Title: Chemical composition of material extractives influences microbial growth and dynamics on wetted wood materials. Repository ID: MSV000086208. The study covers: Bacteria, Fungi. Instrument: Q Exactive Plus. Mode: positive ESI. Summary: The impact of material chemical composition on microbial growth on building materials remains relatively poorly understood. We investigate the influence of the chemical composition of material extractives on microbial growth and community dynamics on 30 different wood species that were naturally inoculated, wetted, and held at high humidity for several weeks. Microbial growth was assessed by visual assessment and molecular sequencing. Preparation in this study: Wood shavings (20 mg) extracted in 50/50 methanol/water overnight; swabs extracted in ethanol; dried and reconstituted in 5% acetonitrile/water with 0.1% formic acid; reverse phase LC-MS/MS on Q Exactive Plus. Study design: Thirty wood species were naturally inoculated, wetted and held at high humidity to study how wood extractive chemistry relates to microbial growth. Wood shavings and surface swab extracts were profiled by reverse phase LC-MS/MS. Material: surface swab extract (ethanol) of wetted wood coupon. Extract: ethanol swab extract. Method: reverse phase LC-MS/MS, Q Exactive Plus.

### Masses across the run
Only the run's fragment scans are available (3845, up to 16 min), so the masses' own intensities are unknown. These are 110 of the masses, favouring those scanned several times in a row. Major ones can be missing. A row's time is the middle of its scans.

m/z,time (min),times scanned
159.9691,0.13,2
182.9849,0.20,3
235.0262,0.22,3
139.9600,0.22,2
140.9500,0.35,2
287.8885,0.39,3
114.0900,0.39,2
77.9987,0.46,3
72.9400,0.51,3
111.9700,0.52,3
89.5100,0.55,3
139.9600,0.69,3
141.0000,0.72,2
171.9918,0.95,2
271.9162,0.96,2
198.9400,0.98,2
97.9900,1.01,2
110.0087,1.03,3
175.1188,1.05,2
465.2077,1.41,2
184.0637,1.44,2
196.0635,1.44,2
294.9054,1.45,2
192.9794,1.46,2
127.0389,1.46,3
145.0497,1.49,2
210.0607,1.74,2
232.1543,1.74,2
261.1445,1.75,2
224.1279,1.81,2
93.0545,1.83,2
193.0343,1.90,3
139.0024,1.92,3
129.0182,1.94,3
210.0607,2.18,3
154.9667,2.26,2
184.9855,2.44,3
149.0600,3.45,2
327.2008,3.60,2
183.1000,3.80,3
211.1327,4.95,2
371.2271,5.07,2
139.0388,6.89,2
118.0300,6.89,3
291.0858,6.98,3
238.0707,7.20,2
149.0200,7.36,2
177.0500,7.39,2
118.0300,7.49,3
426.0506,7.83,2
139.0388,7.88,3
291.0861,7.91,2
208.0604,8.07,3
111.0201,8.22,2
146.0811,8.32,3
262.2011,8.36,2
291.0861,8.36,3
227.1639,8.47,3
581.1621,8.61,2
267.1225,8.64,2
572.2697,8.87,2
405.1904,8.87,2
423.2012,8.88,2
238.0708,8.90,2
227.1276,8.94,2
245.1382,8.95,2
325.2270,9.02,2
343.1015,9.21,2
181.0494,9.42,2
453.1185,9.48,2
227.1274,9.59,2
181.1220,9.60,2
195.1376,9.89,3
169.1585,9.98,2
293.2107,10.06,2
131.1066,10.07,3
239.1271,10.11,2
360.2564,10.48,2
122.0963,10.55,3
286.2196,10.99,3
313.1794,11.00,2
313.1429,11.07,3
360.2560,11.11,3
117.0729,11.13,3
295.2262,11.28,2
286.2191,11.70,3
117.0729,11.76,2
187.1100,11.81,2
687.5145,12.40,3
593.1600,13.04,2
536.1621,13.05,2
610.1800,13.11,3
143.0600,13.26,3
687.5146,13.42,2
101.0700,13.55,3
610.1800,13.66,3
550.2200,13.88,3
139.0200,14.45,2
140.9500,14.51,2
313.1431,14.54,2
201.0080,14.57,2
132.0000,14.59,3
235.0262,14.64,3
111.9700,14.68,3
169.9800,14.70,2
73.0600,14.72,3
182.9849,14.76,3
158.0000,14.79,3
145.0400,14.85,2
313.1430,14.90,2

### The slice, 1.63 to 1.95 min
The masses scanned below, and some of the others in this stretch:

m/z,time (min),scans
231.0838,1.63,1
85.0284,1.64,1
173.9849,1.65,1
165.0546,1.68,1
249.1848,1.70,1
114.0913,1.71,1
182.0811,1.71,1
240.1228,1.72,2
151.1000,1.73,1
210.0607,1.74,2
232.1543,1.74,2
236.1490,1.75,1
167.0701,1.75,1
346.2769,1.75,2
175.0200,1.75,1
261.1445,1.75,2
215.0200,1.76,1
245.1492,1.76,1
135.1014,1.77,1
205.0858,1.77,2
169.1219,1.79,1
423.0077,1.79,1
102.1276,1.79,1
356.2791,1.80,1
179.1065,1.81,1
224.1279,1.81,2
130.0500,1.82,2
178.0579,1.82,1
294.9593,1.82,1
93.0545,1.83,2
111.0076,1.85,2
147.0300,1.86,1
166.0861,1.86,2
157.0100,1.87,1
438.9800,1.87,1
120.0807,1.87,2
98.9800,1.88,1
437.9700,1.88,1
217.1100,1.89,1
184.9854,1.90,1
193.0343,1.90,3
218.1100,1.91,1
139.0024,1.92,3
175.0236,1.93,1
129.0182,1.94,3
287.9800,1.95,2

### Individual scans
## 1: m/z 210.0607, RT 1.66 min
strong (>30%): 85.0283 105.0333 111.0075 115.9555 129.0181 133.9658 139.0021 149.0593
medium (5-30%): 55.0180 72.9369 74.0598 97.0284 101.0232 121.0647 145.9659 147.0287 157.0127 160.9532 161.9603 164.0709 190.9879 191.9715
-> Ion formula C6H12NO7+; adduct and structure open. Some main peaks are unassigned, so the spectrum may be mixed.

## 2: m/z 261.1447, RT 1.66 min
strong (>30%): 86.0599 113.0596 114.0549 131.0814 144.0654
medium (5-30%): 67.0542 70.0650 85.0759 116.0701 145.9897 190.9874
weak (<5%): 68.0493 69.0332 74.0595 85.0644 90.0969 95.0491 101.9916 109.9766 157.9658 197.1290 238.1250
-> [M+H]+ of C11H20N2O5, probably CC(=CC(=O)N(O)CCCC(N)C(=O)O)CCO. Likely class: Carboxylic acids and derivatives.
Possible structures for C11H20N2O5 [M+H]+ (probability): 0.74 CC(=CC(=O)N(O)CCCC(N)C(=O)O)CCO; 0.26 none of these
Peaks: 197.1290 = C10H17N2O2+ (CH2O2 + H2O lost); 144.0654 = C6H10NO3+; 131.0814 = C5H11N2O2+; 116.0701 = C5H10NO2+; 114.0549 = C5H8NO2+; 113.0596 = C6H9O2+; 86.0599 = C4H8NO+; 85.0759 = C4H9N2+; 70.0650 = C4H8N+; 69.0332 = C4H5O+; 67.0542 = C5H7+

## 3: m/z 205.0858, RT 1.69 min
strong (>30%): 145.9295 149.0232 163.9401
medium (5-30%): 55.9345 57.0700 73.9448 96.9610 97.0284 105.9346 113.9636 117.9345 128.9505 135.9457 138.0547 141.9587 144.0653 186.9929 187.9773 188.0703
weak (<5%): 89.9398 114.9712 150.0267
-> Best ion formula, uncertain: C12H13O3+. Some main peaks are unassigned, so the spectrum may be mixed.

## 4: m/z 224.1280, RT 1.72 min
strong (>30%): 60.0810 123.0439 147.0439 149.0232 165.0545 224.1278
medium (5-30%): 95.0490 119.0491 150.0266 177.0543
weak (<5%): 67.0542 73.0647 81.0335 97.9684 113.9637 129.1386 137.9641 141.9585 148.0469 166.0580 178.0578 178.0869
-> Best ion formula, uncertain: C12H18NO3+.
Peaks: 224.1278 = precursor; 178.0869 = C10H12NO2+ (C2H6O lost); 165.0545 = C9H9O3+ (C3H9N lost); 147.0439 = C9H7O2+; 123.0439 = C7H7O2+; 119.0491 = C8H7O+; 95.0490 = C6H7O+; 73.0647 = C4H9O+; 60.0810 = C3H10N+

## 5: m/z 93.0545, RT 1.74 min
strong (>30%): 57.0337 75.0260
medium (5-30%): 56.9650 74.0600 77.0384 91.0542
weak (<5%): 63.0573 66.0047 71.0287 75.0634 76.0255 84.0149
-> Ion formula C3H9O3+; adduct and structure open. This scan alone may not settle the call. Some main peaks are unassigned, so the spectrum may be mixed.

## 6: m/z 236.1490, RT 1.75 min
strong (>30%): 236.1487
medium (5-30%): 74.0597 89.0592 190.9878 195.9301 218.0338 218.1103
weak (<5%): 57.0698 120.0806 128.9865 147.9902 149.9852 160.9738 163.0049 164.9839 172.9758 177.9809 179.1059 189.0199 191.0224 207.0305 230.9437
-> Low-mass fragments fit 89.0592 C4H9O2+, 74.0597 C3H8NO+, 57.0698 C4H9+. Possible markers: 89.0592 (polyethylene glycol unit). Formula: undetermined. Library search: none.

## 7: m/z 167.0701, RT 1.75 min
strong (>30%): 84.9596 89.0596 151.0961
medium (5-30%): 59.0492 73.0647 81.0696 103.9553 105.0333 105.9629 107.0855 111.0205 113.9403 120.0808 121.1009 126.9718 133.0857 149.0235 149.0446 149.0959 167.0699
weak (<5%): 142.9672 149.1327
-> Low-mass fragments fit 89.0596 C4H9O2+, 59.0492 C3H7O+. Possible markers: 89.0596 (polyethylene glycol unit). Formula: undetermined. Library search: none.

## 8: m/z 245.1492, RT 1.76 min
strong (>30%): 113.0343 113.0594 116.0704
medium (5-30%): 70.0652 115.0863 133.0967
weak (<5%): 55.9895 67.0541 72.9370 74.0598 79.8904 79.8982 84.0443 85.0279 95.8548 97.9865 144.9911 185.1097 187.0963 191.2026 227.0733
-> Ion C11H21N2O4+, likely [M+H]+ of C11H20N2O4; structure open.
Peaks: 133.0967 = C5H13N2O2+; 116.0704 = C5H10NO2+; 115.0863 = C5H11N2O+; 113.0594 = C6H9O2+; 113.0343 = C4H5N2O2+; 70.0652 = C4H8N+

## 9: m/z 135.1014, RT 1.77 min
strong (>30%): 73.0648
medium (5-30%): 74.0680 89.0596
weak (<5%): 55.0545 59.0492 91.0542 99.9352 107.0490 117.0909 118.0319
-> [M+H]+ of C6H14O3, probably 2-(2-Ethoxyethoxy)ethanol, CCOCCOCCO. Likely class: Organooxygen compounds.
Possible structures for C6H14O3 [M+H]+ (probability): 0.80 2-(2-Ethoxyethoxy)ethanol, CCOCCOCCO; 0.20 none of these
Peaks: 89.0596 = C4H9O2+ (C2H6O lost); 73.0648 = C4H9O+ (C2H6O2 lost)

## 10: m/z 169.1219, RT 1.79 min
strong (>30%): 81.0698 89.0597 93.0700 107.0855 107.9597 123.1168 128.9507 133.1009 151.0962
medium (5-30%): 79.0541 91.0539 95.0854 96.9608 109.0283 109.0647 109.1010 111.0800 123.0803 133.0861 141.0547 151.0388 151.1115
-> Ion C10H17O2+, likely [M+H]+ of C10H16O2; structure open.
Peaks: 151.1115 = C10H15O+ (H2O lost); 133.1009 = C10H13+ (2 H2O lost); 123.1168 = C9H15+ (CH2O2 lost); 123.0803 = C8H11O+ (C2H6O lost); 111.0800 = C7H11O+ (C3H6O lost); 109.1010 = C8H13+ (C2H4O2 lost); 109.0647 = C7H9O+ (C3H8O lost); 107.0855 = C8H11+ (C2H6O2 lost); 95.0854 = C7H11+ (C3H6O2 lost); 93.0700 = C7H9+ (C3H8O2 lost); 91.0539 = C7H7+; 81.0698 = C6H9+ (C4H8O2 lost); 79.0541 = C6H7+ (C4H10O2 lost)

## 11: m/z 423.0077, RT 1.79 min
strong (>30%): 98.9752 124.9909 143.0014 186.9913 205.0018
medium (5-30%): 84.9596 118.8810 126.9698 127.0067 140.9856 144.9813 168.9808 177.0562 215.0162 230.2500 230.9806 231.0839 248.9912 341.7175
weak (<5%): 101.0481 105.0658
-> Ranked ion formulas (unconfirmed): C10H17O14P2+, score 0.52. Assuming C10H17O14P2+: fragments: 248.9912 C4H11O8P2+, 231.0839 C10H15O6+, 230.9806 C4H9O7P2+, 215.0162 C8H7O7+, 205.0018 C3H11O6P2+, 186.9913 C3H9O5P2+, 177.0562 C10H9O3+, 168.9808 C3H7O4P2+, 144.9813 CH7O4P2+, 143.0014 C2H9O3P2+, 140.9856 C2H7O3P2+, 126.9698 CH5O3P2+. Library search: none.

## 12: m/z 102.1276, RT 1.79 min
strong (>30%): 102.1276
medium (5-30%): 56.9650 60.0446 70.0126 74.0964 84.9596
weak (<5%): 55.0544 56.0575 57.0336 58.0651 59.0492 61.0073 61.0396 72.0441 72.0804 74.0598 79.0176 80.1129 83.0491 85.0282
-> Ion formula C6H16N+; adduct and structure open.

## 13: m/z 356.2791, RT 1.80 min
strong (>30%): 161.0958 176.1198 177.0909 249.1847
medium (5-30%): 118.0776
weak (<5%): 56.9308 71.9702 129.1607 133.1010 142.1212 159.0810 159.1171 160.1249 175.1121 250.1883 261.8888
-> Tentatively 1,4-bis(2-tert-butylperoxypropan-2-yl)benzene, CC(C)(C)OOC(C)(C)c1ccc(C(C)(C)OOC(C)(C)C)cc1 (C20H34O4, [M+NH4]+).
Possible structures for C20H34O4 [M+NH4]+ (probability): 0.57 1,4-bis(2-tert-butylperoxypropan-2-yl)benzene, CC(C)(C)OOC(C)(C)c1ccc(C(C)(C)OOC(C)(C)C)cc1; 0.43 none of these
Peaks: 177.0909 = C11H13O2+; 161.0958 = C11H13O+

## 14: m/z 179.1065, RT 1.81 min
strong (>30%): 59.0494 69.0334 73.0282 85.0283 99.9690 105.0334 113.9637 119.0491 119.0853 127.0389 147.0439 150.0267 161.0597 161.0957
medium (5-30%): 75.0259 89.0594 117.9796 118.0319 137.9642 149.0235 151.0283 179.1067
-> Ion C11H15O2+, likely [M+H]+ of C11H14O2; structure open.

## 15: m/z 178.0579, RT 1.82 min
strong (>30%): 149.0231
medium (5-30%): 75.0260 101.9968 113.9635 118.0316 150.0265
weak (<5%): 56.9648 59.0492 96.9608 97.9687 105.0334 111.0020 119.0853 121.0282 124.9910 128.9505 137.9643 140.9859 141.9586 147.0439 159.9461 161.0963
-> Ion C10H9O3+, likely [M+H]+ of C10H8O3; structure open. The selected precursor is its M+1 isotope peak.

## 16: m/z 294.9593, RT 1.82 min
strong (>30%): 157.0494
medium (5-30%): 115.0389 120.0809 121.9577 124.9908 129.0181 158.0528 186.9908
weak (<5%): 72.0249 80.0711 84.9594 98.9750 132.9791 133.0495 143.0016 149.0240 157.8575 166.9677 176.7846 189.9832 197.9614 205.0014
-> Ranked ion formulas (unconfirmed): C10H9Cl2O4S+, score 0.09. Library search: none.

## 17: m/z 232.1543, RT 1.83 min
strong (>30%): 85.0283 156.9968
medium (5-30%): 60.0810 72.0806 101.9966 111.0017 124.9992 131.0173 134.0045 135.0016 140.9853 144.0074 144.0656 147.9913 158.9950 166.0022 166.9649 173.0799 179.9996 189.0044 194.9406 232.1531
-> CAR 4:0, C11H21NO4, [M+H]+; acylcarnitine by its class-specific fragments.
Peaks: 232.1531 = precursor; 173.0799 = C8H13O4+ (C3H9N lost); 144.0656 = C6H10NO3+ (C5H12O lost); 85.0283 = C4H5O2+; 72.0806 = C4H10N+; 60.0810 = C3H10N+

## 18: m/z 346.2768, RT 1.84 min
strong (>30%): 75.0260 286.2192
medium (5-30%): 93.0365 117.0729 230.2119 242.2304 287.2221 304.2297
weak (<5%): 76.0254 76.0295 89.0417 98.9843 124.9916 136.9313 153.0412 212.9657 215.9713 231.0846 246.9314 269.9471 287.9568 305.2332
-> Mass differences fit C3H6 to 304.2297. Ranked ion formulas (unconfirmed): C19H40NO2S+, score 0.16. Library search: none.

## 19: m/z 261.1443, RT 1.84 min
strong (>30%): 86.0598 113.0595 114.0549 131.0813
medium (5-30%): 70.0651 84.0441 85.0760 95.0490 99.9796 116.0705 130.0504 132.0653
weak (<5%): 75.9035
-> [M+H]+ of C11H20N2O5, probably CC(=CC(=O)N(O)CCCC(N)C(=O)O)CCO. Likely class: Carboxylic acids and derivatives.
Possible structures for C11H20N2O5 [M+H]+ (probability): 0.76 CC(=CC(=O)N(O)CCCC(N)C(=O)O)CCO; 0.24 none of these
Peaks: 132.0653 = C5H10NO3+; 131.0813 = C5H11N2O2+; 130.0504 = C5H8NO3+; 116.0705 = C5H10NO2+; 114.0549 = C5H8NO2+; 113.0595 = C6H9O2+; 95.0490 = C6H7O+; 86.0598 = C4H8NO+; 85.0760 = C4H9N2+; 84.0441 = C4H6NO+; 70.0651 = C4H8N+

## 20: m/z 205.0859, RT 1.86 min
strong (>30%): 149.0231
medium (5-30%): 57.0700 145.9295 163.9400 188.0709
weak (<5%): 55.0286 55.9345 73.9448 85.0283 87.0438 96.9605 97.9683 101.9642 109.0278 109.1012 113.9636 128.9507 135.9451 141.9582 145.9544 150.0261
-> Ion formula C12H13O3+; adduct and structure open. This scan alone may not settle the call.
Possible structures for C12H14O4 [M+H-H2O]+ (probability): 0.27 Diethyl phthalate, CCOC(=O)c1ccccc1C(=O)OCC; 0.06 Monobutyl phthalate, CCCCOC(=O)c1ccccc1C(=O)O; 0.67 none of these
Peaks: 149.0231 = C8H5O3+ (C4H8 lost); 57.0700 = C4H9+

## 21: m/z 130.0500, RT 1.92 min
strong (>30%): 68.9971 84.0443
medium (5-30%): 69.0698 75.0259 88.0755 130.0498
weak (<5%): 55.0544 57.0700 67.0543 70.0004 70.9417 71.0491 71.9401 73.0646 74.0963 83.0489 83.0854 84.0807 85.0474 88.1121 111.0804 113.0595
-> Ion C5H8NO3+, likely [M+H]+ of C5H7NO3; structure open. Likely class: Carboxylic acids and derivatives.
Possible structures (probability): 0.28 Pyroglutamic acid, O=C1CCC(C(=O)O)N1 as [M+H]+; 0.14 glutamic acid, NC(CCC(=O)O)C(=O)O as [M+H-H2O]+; 0.07 4-hydroxy-2,3-dihydro-1H-pyrrole-2-carboxylic acid, O=C(O)C1CC(O)=CN1 as [M+H]+; 0.05 3,4-dihydro-2H-1,4-oxazine-3-carboxylic acid, O=C(O)C1COC=CN1 as [M+H]+; 0.46 none of these
Peaks: 130.0498 = precursor; 84.0443 = C4H6NO+ (CH2O2 lost); 71.0491 = C4H7O+ (CHNO2 lost); 68.9971 = C3HO2+ (C2H7NO lost)

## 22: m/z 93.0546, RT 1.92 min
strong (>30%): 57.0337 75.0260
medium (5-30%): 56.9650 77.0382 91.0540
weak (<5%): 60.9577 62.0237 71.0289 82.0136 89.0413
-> Ion formula C3H9O3+; adduct and structure open. Some main peaks are unassigned, so the spectrum may be mixed.

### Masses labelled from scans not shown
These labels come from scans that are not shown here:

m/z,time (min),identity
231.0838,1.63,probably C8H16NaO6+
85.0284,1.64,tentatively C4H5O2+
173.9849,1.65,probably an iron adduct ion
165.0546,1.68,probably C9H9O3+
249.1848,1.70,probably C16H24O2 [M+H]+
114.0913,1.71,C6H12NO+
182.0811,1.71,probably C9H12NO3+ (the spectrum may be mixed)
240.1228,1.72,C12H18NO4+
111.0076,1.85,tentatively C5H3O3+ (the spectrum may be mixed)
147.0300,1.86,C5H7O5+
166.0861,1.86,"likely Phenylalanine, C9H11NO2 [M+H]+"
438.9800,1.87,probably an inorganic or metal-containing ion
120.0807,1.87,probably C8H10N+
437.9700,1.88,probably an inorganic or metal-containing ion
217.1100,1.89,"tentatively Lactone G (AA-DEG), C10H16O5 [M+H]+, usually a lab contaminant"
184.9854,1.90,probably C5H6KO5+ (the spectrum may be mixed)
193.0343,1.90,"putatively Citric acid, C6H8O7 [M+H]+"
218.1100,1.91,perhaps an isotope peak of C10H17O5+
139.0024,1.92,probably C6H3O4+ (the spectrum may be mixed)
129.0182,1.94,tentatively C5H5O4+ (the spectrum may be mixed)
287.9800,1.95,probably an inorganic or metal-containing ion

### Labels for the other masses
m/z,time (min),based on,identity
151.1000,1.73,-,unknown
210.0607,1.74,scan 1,probably C6H12NO7+ (the spectrum may be mixed)
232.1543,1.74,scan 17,"CAR 4:0, C11H21NO4 [M+H]+"
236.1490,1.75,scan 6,unknown
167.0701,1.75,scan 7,unknown
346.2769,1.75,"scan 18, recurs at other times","unknown (perhaps background, or a peak's tail)"
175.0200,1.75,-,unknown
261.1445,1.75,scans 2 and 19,"likely CC(=CC(=O)N(O)CCCC(N)C(=O)O)CCO, C11H20N2O5 [M+H]+"
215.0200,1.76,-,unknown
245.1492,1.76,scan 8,probably C11H20N2O4 [M+H]+
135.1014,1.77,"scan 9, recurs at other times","likely 2-(2-Ethoxyethoxy)ethanol, C6H14O3 [M+H]+, usually a lab contaminant (perhaps background, or a peak's tail)"
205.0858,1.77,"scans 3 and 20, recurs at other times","tentatively C12H13O3+ (the spectrum may be mixed) (perhaps background, or a peak's tail)"
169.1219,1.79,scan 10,probably C10H16O2 [M+H]+
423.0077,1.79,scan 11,unknown
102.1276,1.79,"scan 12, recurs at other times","probably C6H16N+ (perhaps background, or a peak's tail)"
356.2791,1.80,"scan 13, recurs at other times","tentatively 1,4-bis(2-tert-butylperoxypropan-2-yl)benzene, C20H34O4 [M+NH4]+, usually a lab contaminant (perhaps background, or a peak's tail)"
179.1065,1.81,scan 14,probably C11H14O2 [M+H]+
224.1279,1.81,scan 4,tentatively C12H18NO3+
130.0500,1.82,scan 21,probably C5H7NO3 [M+H]+
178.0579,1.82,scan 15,perhaps an isotope peak of C10H9O3+
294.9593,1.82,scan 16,unknown
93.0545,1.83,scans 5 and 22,probably C3H9O3+ (the spectrum may be mixed)
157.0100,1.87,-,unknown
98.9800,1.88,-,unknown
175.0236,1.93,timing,probably [M+H-H2O]+ of the molecule that gives 193.0343 (putatively Citric acid)

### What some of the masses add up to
- At 1.90 min, 2 masses probably come from one molecule, putatively Citric acid (C6H8O7): 193.0343 [M+H]+ and 175.0236 [M+H-H2O]+.